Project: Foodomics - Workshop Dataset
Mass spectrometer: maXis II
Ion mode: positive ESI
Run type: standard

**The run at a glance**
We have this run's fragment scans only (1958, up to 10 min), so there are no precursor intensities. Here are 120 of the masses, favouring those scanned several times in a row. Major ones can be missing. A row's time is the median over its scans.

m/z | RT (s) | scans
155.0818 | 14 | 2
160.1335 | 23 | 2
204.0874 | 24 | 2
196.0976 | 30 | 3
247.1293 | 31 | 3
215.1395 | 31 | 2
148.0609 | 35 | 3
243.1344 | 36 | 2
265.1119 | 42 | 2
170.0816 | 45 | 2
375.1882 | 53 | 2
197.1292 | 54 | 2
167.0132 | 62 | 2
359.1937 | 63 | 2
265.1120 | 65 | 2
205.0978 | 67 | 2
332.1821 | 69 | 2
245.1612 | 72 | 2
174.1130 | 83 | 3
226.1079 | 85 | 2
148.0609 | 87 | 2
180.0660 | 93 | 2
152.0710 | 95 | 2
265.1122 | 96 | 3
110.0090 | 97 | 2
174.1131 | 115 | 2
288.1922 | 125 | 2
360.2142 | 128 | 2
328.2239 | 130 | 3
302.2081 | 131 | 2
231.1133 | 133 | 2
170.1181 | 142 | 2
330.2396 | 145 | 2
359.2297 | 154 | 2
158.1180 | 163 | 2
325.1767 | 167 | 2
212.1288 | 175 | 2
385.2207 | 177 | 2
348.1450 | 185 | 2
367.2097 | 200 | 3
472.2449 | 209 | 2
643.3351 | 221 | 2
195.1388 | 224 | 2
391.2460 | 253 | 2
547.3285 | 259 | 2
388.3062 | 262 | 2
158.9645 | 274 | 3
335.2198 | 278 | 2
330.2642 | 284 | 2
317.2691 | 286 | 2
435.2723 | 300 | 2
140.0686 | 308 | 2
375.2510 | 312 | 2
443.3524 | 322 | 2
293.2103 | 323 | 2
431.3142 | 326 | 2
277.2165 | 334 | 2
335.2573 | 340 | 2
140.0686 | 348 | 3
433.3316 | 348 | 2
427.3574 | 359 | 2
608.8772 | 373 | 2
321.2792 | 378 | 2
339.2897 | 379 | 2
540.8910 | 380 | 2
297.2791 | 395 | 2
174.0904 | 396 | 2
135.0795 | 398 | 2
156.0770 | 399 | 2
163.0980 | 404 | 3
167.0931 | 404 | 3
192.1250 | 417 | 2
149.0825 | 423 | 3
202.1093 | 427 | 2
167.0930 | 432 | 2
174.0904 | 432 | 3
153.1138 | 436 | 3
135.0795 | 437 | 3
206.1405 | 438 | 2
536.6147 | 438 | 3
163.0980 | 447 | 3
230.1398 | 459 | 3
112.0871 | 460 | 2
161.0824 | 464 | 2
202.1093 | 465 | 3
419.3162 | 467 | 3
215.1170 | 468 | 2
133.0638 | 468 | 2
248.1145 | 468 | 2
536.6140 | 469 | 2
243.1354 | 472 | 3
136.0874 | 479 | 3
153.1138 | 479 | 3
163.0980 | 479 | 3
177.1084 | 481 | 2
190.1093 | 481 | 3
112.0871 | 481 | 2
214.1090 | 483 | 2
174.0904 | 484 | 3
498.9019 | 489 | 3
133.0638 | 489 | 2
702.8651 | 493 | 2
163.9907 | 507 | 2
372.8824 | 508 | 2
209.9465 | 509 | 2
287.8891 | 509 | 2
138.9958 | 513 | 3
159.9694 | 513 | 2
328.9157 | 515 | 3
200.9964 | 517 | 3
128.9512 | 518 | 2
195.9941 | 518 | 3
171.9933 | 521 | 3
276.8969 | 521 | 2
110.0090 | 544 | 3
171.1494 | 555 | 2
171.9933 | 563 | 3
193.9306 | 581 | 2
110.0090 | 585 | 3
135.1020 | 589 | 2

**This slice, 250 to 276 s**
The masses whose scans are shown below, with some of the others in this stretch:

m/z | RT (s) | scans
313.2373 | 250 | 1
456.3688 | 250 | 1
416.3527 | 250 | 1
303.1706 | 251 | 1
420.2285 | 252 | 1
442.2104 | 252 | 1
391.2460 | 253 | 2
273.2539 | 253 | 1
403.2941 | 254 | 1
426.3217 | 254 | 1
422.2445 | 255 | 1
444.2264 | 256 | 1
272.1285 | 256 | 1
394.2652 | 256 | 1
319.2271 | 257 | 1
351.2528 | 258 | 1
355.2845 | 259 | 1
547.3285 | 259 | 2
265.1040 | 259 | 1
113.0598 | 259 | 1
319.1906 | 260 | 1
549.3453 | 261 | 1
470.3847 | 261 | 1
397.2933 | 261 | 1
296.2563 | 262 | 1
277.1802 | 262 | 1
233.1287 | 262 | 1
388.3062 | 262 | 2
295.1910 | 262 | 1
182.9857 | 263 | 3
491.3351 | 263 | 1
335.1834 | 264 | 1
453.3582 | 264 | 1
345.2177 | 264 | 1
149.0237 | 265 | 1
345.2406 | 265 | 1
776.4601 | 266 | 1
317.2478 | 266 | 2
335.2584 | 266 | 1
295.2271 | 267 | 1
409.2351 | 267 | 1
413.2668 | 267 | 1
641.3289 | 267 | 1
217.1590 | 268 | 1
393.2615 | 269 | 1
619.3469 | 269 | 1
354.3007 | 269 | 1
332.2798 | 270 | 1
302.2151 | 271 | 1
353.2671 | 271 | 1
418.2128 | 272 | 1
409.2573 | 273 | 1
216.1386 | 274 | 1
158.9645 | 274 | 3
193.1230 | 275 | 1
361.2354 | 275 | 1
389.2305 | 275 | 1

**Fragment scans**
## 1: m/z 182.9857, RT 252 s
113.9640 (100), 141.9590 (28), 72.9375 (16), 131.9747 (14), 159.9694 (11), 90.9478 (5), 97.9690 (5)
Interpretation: Reads as inorganic or metal-containing ion. Confidence 0.80.

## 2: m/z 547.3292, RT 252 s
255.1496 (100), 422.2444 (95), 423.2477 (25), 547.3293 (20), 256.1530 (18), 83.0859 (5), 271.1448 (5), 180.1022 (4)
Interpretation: Ion C32H43N4O4+, likely [M+H]+ of C32H42N4O4; structure open. Confidence 0.79. Likely class: Tetrapyrroles and derivatives.
Annotated peaks: 83.0859 = C6H11+ | 180.1022 = C10H14NO2+ | 255.1496 = C16H19N2O+ | 271.1448 = C16H19N2O2+ | 422.2444 = C25H32N3O3+ | 547.3293 = precursor

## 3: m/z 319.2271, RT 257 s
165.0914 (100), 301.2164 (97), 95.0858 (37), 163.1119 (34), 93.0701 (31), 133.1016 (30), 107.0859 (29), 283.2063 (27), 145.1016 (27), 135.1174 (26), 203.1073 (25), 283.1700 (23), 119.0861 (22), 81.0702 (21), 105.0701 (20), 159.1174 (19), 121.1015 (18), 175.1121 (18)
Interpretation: Ion formula C20H31O3+; adduct and structure open. Confidence 1.00.
Annotated peaks: 81.0702 = C6H9+ | 93.0701 = C7H9+ | 95.0858 = C7H11+ | 105.0701 = C8H9+ | 107.0859 = C8H11+ | 119.0861 = C9H11+ | 121.1015 = C9H13+ | 133.1016 = C10H13+ | 135.1174 = C10H15+ | 145.1016 = C11H13+ | 159.1174 = C12H15+ | 163.1119 = C11H15O+ | 165.0914 = C10H13O2+ | 175.1121 = C12H15O+ | 203.1073 = C13H15O2+ | 283.2063 = C20H27O+ loss of 2 H2O | 301.2164 = C20H29O2+ loss of H2O

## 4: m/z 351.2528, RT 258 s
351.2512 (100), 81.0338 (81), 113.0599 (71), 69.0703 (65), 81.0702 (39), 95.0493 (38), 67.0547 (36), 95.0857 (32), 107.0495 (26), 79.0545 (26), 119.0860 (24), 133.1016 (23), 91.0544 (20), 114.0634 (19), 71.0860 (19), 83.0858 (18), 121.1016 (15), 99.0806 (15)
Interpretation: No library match. Ranked ion formulas (unconfirmed): C21H35O4+, score 0.76. If C21H35O4+: fragments: 133.1016 C10H13+, 121.1016 C9H13+, 119.0860 C9H11+, 113.0599 C6H9O2+, 107.0495 C7H7O+, 99.0806 C6H11O+, 95.0857 C7H11+, 95.0493 C6H7O+, 91.0544 C7H7+, 83.0858 C6H11+, 81.0702 C6H9+, 81.0338 C5H5O+, 79.0545 C6H7+, 71.0860 C5H11+, 69.0703 C5H9+, 67.0547 C5H7+.

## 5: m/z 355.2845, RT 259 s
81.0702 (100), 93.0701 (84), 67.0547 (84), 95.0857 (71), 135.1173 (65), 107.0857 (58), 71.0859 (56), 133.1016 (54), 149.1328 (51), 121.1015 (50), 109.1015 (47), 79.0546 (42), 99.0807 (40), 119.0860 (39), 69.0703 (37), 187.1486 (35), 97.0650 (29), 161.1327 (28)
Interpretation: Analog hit: MG 18:3 | [M+H]+ | delta +2.0157 | +H2. Ion C21H39O4+, neutral C21H38O4. The link is tentative.
Annotated peaks: 67.0547 = C5H7+ | 69.0703 = C5H9+ | 71.0859 = C5H11+ | 79.0546 = C6H7+ | 81.0702 = C6H9+ | 93.0701 = C7H9+ | 95.0857 = C7H11+ | 99.0807 = C6H11O+ | 107.0857 = C8H11+ | 109.1015 = C8H13+ | 119.0860 = C9H11+ | 121.1015 = C9H13+ | 133.1016 = C10H13+ | 135.1173 = C10H15+ | 149.1328 = C11H17+ | 161.1327 = C12H17+ | 187.1486 = C14H19+

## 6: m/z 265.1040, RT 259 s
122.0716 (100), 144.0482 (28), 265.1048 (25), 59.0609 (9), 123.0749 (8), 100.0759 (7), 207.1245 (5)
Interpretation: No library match. No confident formula. Low-mass fragments fit 122.0716 C6H8N3+, 100.0759 C5H10NO+, 59.0609 C2H7N2+.

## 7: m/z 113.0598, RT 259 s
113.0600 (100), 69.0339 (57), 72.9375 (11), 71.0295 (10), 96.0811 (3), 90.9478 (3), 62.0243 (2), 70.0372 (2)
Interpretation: Tentatively (Hydroxyethyl)methacrylate, C=C(C)C(=O)OCCO (C6H10O3, [M+H-H2O]+). Confidence 0.69.
Annotated peaks: 69.0339 = C4H5O+ loss of C2H4O | 113.0600 = precursor
Ranked candidates for C6H10O3 [M+H-H2O]+: (Hydroxyethyl)methacrylate, C=C(C)C(=O)OCCO, p=0.69 | other, p=0.31

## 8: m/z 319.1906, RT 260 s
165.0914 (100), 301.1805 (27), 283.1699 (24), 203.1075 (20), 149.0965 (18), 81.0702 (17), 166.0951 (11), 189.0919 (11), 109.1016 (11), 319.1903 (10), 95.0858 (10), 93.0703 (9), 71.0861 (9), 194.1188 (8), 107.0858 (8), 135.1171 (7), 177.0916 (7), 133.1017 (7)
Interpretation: Ion formula C19H27O4+; adduct and structure open. Confidence 1.00.
Annotated peaks: 71.0861 = C5H11+ | 81.0702 = C6H9+ | 93.0703 = C7H9+ | 95.0858 = C7H11+ | 107.0858 = C8H11+ | 109.1016 = C8H13+ | 133.1017 = C10H13+ | 135.1171 = C10H15+ | 149.0965 = C10H13O+ | 165.0914 = C10H13O2+ | 177.0916 = C11H13O2+ | 189.0919 = C12H13O2+ | 203.1075 = C13H15O2+ | 283.1699 = C19H23O2+ loss of 2 H2O | 301.1805 = C19H25O3+ loss of H2O | 319.1903 = precursor

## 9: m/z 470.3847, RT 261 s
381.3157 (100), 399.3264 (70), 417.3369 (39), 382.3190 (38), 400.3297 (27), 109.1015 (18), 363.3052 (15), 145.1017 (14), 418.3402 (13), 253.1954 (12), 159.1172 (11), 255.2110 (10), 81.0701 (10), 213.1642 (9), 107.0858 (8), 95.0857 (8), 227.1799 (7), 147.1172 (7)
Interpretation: Ion C27H52NO5+, likely [M+NH4]+ of C27H48O5; structure open. Confidence 0.99.
Annotated peaks: 81.0701 = C6H9+ | 95.0857 = C7H11+ | 107.0858 = C8H11+ | 109.1015 = C8H13+ | 145.1017 = C11H13+ | 147.1172 = C11H15+ | 159.1172 = C12H15+ | 213.1642 = C16H21+ | 227.1799 = C17H23+ | 253.1954 = C19H25+ | 255.2110 = C19H27+ | 381.3157 = C27H41O+ | 399.3264 = C27H43O2+ | 417.3369 = C27H45O3+ loss of 2 H2O + NH3
Ranked candidates for C27H48O5 [M+NH4]+: 5beta-Bufol, CC(CCCC(C)(O)CO)C1CCC2C3C(O)CC4CC(O)CCC4(C)C3CC(O)C12C, p=0.14 | 5b-Cholestane-3a,7a,12a,24,25-pentol, CC(CCC(O)C(C)(C)O)C1CCC2C3C(O)CC4CC(O)CCC4(C)C3CC(O)C12C, p=0.08 | 5b-Cholestane-3a,7a,12a,23R,25-pentol, CC(CC(O)CC(C)(C)O)C1CCC2C3C(O)CC4CC(O)CCC4(C)C3CC(O)C12C, p=0.05 | 5beta-cholestane-3alpha,7alpha,12alpha,24,26-pentol, CC(CO)C(O)CCC(C)C1CCC2C3C(O)CC4CC(O)CCC4(C)C3CC(O)C12C, p=0.04 | other, p=0.69

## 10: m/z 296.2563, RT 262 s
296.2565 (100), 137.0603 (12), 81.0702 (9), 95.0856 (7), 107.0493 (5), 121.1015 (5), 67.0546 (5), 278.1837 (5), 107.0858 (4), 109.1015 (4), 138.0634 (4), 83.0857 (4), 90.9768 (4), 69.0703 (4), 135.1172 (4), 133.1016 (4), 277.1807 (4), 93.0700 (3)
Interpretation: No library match. No confident formula. Low-mass fragments fit 95.0856 C7H11+, 93.0700 C7H9+, 83.0857 C6H11+, 81.0702 C6H9+, 69.0703 C5H9+, 67.0546 C5H7+.

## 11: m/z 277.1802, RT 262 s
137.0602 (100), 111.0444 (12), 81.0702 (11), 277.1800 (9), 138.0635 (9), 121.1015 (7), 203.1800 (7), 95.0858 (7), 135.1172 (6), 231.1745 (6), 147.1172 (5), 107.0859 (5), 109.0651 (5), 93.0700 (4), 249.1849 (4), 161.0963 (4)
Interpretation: Ion formula C17H25O3+; adduct and structure open. Confidence 1.00.
Annotated peaks: 81.0702 = C6H9+ | 93.0700 = C7H9+ | 95.0858 = C7H11+ | 107.0859 = C8H11+ | 109.0651 = C7H9O+ | 111.0444 = C6H7O2+ | 121.1015 = C9H13+ | 135.1172 = C10H15+ | 137.0602 = C8H9O2+ | 147.1172 = C11H15+ | 161.0963 = C11H13O+ | 203.1800 = C15H23+ loss of C2H2O3 | 231.1745 = C16H23O+ loss of CH2O2 | 249.1849 = C16H25O2+ loss of CO | 277.1800 = precursor

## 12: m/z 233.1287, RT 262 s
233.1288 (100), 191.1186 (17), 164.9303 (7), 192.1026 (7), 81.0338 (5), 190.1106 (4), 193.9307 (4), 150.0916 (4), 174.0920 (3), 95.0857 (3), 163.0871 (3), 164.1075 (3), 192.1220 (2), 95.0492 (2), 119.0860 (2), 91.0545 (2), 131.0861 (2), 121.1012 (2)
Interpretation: Ion formula C13H17N2O2+; adduct and structure open. Confidence 0.99.
Annotated peaks: 81.0338 = C5H5O+ | 91.0545 = C7H7+ | 95.0492 = C6H7O+ | 95.0857 = C7H11+ | 119.0860 = C9H11+ | 121.1012 = C9H13+ | 131.0861 = C10H11+ | 150.0916 = C9H12NO+ loss of C4H5NO | 163.0871 = C9H11N2O+ loss of C4H6O | 164.1075 = C10H14NO+ loss of C3H3NO | 174.0920 = C11H12NO+ loss of C2H5NO | 190.1106 = C11H14N2O+• | 191.1186 = C11H15N2O+ loss of C2H2O | 192.1026 = C11H14NO2+ loss of C2H3N | 233.1288 = precursor

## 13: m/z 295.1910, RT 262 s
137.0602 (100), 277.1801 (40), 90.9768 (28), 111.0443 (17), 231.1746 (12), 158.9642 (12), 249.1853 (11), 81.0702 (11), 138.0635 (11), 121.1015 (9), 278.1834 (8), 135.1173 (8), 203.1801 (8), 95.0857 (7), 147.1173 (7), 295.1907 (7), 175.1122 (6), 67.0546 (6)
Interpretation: Ion formula C17H27O4+; adduct and structure open. Confidence 0.99.
Annotated peaks: 67.0546 = C5H7+ | 81.0702 = C6H9+ | 95.0857 = C7H11+ | 111.0443 = C6H7O2+ | 121.1015 = C9H13+ | 135.1173 = C10H15+ | 137.0602 = C8H9O2+ | 147.1173 = C11H15+ | 175.1122 = C12H15O+ | 203.1801 = C15H23+ loss of C2H4O4 | 231.1746 = C16H23O+ loss of CH2O2 + H2O | 249.1853 = C16H25O2+ loss of CH2O2 | 277.1801 = C17H25O3+ loss of H2O | 295.1907 = precursor

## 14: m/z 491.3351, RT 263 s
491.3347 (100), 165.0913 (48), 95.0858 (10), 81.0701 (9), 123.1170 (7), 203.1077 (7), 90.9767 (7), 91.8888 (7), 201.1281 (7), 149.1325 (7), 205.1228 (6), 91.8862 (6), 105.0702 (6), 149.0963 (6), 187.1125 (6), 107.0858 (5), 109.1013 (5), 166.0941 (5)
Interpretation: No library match. No confident formula. Low-mass fragments fit 149.1325 C11H17+, 149.0963 C10H13O+, 123.1170 C9H15+, 109.1013 C8H13+, 107.0858 C8H11+, 105.0702 C8H9+, 95.0858 C7H11+, 81.0701 C6H9+.

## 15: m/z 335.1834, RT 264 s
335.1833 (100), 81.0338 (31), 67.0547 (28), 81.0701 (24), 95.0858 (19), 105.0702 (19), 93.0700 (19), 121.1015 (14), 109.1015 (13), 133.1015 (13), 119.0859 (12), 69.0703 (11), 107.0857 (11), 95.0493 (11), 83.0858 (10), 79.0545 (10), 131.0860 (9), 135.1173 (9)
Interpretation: Tentative composition C17H28NaO5+. This spectrum alone may not be enough to confirm it. Confidence 0.54.
Annotated peaks: 67.0547 = C5H7+ | 69.0703 = C5H9+ | 79.0545 = C6H7+ | 81.0338 = C5H5O+ | 81.0701 = C6H9+ | 83.0858 = C6H11+ | 93.0700 = C7H9+ | 95.0493 = C6H7O+ | 95.0858 = C7H11+ | 105.0702 = C8H9+ | 107.0857 = C8H11+ | 109.1015 = C8H13+ | 119.0859 = C9H11+ | 121.1015 = C9H13+ | 131.0860 = C10H11+ | 133.1015 = C10H13+ | 135.1173 = C10H15+ | 335.1833 = precursor

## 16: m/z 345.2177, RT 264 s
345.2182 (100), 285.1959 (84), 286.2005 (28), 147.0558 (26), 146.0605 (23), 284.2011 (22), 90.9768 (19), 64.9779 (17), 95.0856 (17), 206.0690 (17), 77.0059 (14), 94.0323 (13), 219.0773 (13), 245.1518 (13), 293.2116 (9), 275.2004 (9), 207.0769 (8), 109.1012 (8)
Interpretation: Tentative composition C20H29N2O3+. This scan alone may not settle the call. Confidence 0.69.
Annotated peaks: 95.0856 = C7H11+ | 109.1012 = C8H13+ | 146.0605 = C9H8NO+ | 147.0558 = C8H7N2O+ | 206.0690 = C10H10N2O3+• | 207.0769 = C10H11N2O3+ | 219.0773 = C11H11N2O3+ | 275.2004 = C18H27O2+ loss of C2H2N2O | 284.2011 = C19H26NO+ loss of CH3NO2 | 285.1959 = C18H25N2O+ loss of C2H4O2 | 345.2182 = precursor

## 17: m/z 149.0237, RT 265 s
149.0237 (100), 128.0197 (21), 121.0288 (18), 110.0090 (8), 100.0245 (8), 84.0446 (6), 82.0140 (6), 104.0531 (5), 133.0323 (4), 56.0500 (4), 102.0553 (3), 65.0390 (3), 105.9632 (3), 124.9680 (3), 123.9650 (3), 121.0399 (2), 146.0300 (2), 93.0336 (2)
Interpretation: Tentative composition C8H5O3+. This spectrum alone may not be enough to confirm it.

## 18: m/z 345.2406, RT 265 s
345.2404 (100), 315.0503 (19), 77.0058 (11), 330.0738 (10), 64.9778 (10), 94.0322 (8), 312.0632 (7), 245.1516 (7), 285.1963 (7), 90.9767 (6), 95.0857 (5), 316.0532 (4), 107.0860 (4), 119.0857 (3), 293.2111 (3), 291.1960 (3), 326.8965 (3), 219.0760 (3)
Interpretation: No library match. No confident formula. Low-mass fragments fit 119.0857 C9H11+, 107.0860 C8H11+, 95.0857 C7H11+.

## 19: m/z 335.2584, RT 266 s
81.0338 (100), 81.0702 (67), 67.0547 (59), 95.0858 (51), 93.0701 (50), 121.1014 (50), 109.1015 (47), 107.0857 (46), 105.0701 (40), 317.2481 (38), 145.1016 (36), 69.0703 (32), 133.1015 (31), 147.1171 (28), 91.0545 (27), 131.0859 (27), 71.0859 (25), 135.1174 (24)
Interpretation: Ion formula C21H35O3+; adduct and structure open. Confidence 0.99.
Annotated peaks: 67.0547 = C5H7+ | 69.0703 = C5H9+ | 71.0859 = C5H11+ | 81.0338 = C5H5O+ | 81.0702 = C6H9+ | 91.0545 = C7H7+ | 93.0701 = C7H9+ | 95.0858 = C7H11+ | 105.0701 = C8H9+ | 107.0857 = C8H11+ | 109.1015 = C8H13+ | 121.1014 = C9H13+ | 131.0859 = C10H11+ | 133.1015 = C10H13+ | 135.1174 = C10H15+ | 145.1016 = C11H13+ | 147.1171 = C11H15+ | 317.2481 = C21H33O2+ loss of H2O

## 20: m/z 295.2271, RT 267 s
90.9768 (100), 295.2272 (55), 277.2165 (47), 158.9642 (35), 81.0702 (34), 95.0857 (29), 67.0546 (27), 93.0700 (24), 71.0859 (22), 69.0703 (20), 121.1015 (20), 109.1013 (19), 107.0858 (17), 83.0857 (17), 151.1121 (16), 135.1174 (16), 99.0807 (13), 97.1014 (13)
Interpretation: Ion formula C18H31O3+; adduct and structure open. Confidence 1.00.
Annotated peaks: 67.0546 = C5H7+ | 69.0703 = C5H9+ | 71.0859 = C5H11+ | 81.0702 = C6H9+ | 83.0857 = C6H11+ | 93.0700 = C7H9+ | 95.0857 = C7H11+ | 97.1014 = C7H13+ | 99.0807 = C6H11O+ | 107.0858 = C8H11+ | 109.1013 = C8H13+ | 121.1015 = C9H13+ | 135.1174 = C10H15+ | 151.1121 = C10H15O+ | 277.2165 = C18H29O2+ loss of H2O | 295.2272 = precursor

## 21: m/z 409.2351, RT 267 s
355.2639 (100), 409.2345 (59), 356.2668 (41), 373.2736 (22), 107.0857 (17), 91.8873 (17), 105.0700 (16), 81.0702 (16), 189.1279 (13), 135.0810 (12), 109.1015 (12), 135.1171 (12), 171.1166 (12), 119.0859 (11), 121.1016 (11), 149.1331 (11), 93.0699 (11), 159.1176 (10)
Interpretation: Ion C21H38KO5+, likely [M+K]+ of C21H38O5; structure open. This ion alone may not settle the call. Confidence 0.81.
Annotated peaks: 81.0702 = C6H9+ | 93.0699 = C7H9+ | 105.0700 = C8H9+ | 107.0857 = C8H11+ | 109.1015 = C8H13+ | 119.0859 = C9H11+ | 121.1016 = C9H13+ | 135.0810 = C9H11O+ | 135.1171 = C10H15+ | 149.1331 = C11H17+ | 159.1176 = C12H15+ | 171.1166 = C13H15+ | 189.1279 = C13H17O+ | 409.2345 = precursor

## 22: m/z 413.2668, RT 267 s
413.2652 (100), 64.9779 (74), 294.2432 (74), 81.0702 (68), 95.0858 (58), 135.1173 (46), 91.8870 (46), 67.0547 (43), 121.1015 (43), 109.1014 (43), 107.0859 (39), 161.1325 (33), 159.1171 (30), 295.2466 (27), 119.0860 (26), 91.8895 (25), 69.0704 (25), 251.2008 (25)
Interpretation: Tentative composition C24H38NaO4+. Confidence 0.66.
Annotated peaks: 67.0547 = C5H7+ | 69.0704 = C5H9+ | 81.0702 = C6H9+ | 95.0858 = C7H11+ | 107.0859 = C8H11+ | 109.1014 = C8H13+ | 119.0860 = C9H11+ | 121.1015 = C9H13+ | 135.1173 = C10H15+ | 159.1171 = C12H15+ | 161.1325 = C12H17+ | 251.2008 = C16H27O2+ | 413.2652 = precursor
Ranked candidates for C24H38O4 [M+Na]+: 3a,7k-chenodeoxy-cholic-acid, CC(CCC(=O)O)C1CCC2C3C(=O)CC4CC(O)CCC4(C)C3CCC12C, p=0.10 | other, p=0.90

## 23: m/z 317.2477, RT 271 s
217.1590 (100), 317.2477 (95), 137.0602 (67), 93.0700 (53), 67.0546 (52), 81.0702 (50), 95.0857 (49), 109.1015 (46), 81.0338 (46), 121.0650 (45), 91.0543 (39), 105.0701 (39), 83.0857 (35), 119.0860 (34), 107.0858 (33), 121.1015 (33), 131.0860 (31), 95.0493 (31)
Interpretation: Ion formula C21H33O2+; adduct and structure open. Confidence 1.00.
Annotated peaks: 67.0546 = C5H7+ | 81.0338 = C5H5O+ | 81.0702 = C6H9+ | 83.0857 = C6H11+ | 91.0543 = C7H7+ | 93.0700 = C7H9+ | 95.0493 = C6H7O+ | 95.0857 = C7H11+ | 105.0701 = C8H9+ | 107.0858 = C8H11+ | 109.1015 = C8H13+ | 119.0860 = C9H11+ | 121.0650 = C8H9O+ | 121.1015 = C9H13+ | 131.0860 = C10H11+ | 137.0602 = C8H9O2+ | 217.1590 = C15H21O+ | 317.2477 = precursor

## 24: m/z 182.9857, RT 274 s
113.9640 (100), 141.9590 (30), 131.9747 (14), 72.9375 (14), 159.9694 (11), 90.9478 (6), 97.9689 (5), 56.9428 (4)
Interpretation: Reads as inorganic or metal-containing ion. Confidence 0.80.

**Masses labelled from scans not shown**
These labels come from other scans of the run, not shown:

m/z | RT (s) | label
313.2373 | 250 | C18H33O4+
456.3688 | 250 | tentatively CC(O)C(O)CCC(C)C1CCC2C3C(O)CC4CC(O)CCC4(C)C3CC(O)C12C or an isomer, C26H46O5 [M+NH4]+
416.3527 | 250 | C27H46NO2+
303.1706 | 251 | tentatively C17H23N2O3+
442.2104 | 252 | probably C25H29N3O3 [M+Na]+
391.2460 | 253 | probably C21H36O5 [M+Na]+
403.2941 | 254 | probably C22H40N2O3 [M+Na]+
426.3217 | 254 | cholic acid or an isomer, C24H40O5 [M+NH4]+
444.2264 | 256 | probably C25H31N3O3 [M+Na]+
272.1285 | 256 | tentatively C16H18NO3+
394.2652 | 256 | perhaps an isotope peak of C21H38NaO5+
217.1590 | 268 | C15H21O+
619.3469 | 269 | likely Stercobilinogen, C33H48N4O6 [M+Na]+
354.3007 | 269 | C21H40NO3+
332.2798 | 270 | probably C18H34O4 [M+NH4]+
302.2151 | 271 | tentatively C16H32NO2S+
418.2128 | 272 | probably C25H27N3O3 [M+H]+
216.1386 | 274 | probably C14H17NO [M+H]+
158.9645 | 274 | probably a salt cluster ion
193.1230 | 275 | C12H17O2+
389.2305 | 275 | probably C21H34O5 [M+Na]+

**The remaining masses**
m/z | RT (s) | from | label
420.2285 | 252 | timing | probably [M+H]+ of the molecule that gives 442.2104 (C25H29N3O3)
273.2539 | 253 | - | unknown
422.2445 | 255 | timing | probably [M+H]+ of the molecule that gives 444.2264 (C25H31N3O3)
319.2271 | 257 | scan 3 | C20H31O3+
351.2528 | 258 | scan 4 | unknown
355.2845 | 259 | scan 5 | probably C21H38O4 [M+H]+
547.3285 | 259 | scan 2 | probably C32H42N4O4 [M+H]+
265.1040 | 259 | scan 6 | unknown
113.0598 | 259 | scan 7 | tentatively (Hydroxyethyl)methacrylate, C6H10O3 [M+H-H2O]+, usually a lab contaminant
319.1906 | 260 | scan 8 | C19H27O4+
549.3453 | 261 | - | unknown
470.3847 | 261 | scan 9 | probably C27H48O5 [M+NH4]+
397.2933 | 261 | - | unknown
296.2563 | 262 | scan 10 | unknown
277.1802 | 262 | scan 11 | C17H25O3+
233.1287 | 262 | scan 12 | C13H17N2O2+
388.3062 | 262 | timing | probably [M+NH4]+ of the molecule that gives 409.2351 (C21H38O5)
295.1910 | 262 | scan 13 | C17H27O4+
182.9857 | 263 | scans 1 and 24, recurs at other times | probably an inorganic or metal-containing ion (perhaps background, or a peak's tail)
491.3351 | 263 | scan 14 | unknown
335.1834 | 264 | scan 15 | tentatively C17H28NaO5+
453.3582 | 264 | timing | probably [M+H]+ of the molecule that gives 470.3847 (C27H48O5)
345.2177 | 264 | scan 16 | tentatively C20H29N2O3+
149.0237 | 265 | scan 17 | tentatively C8H5O3+
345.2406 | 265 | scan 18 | unknown
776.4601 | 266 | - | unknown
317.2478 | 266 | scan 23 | C21H33O2+
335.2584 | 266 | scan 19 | C21H35O3+
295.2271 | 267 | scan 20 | C18H31O3+
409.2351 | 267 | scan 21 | probably C21H38O5 [M+K]+
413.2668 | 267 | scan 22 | tentatively C24H38NaO4+
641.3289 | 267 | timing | probably [M+2Na-H]+ of the molecule that gives 619.3469 (likely Stercobilinogen)
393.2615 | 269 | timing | probably [M+Na]+ of the molecule that gives 409.2351 (C21H38O5)
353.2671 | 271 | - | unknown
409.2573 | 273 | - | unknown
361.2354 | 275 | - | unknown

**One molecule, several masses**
- At 252 s, 2 masses probably come from one molecule, C25H29N3O3: 442.2104 [M+Na]+ and 420.2285 [M+H]+.
- At 256 s, 2 masses probably come from one molecule, C25H31N3O3: 444.2264 [M+Na]+ and 422.2445 [M+H]+.
- At 261 s, 2 masses probably come from one molecule, C27H48O5: 470.3847 [M+NH4]+ and 453.3582 [M+H]+.
- At 267 s, 3 masses probably come from one molecule, C21H38O5: 409.2351 [M+K]+, 393.2615 [M+Na]+ and 388.3062 [M+NH4]+.
- At 269 s, 2 masses probably come from one molecule, likely Stercobilinogen (C33H48N4O6): 619.3469 [M+Na]+ and 641.3289 [M+2Na-H]+.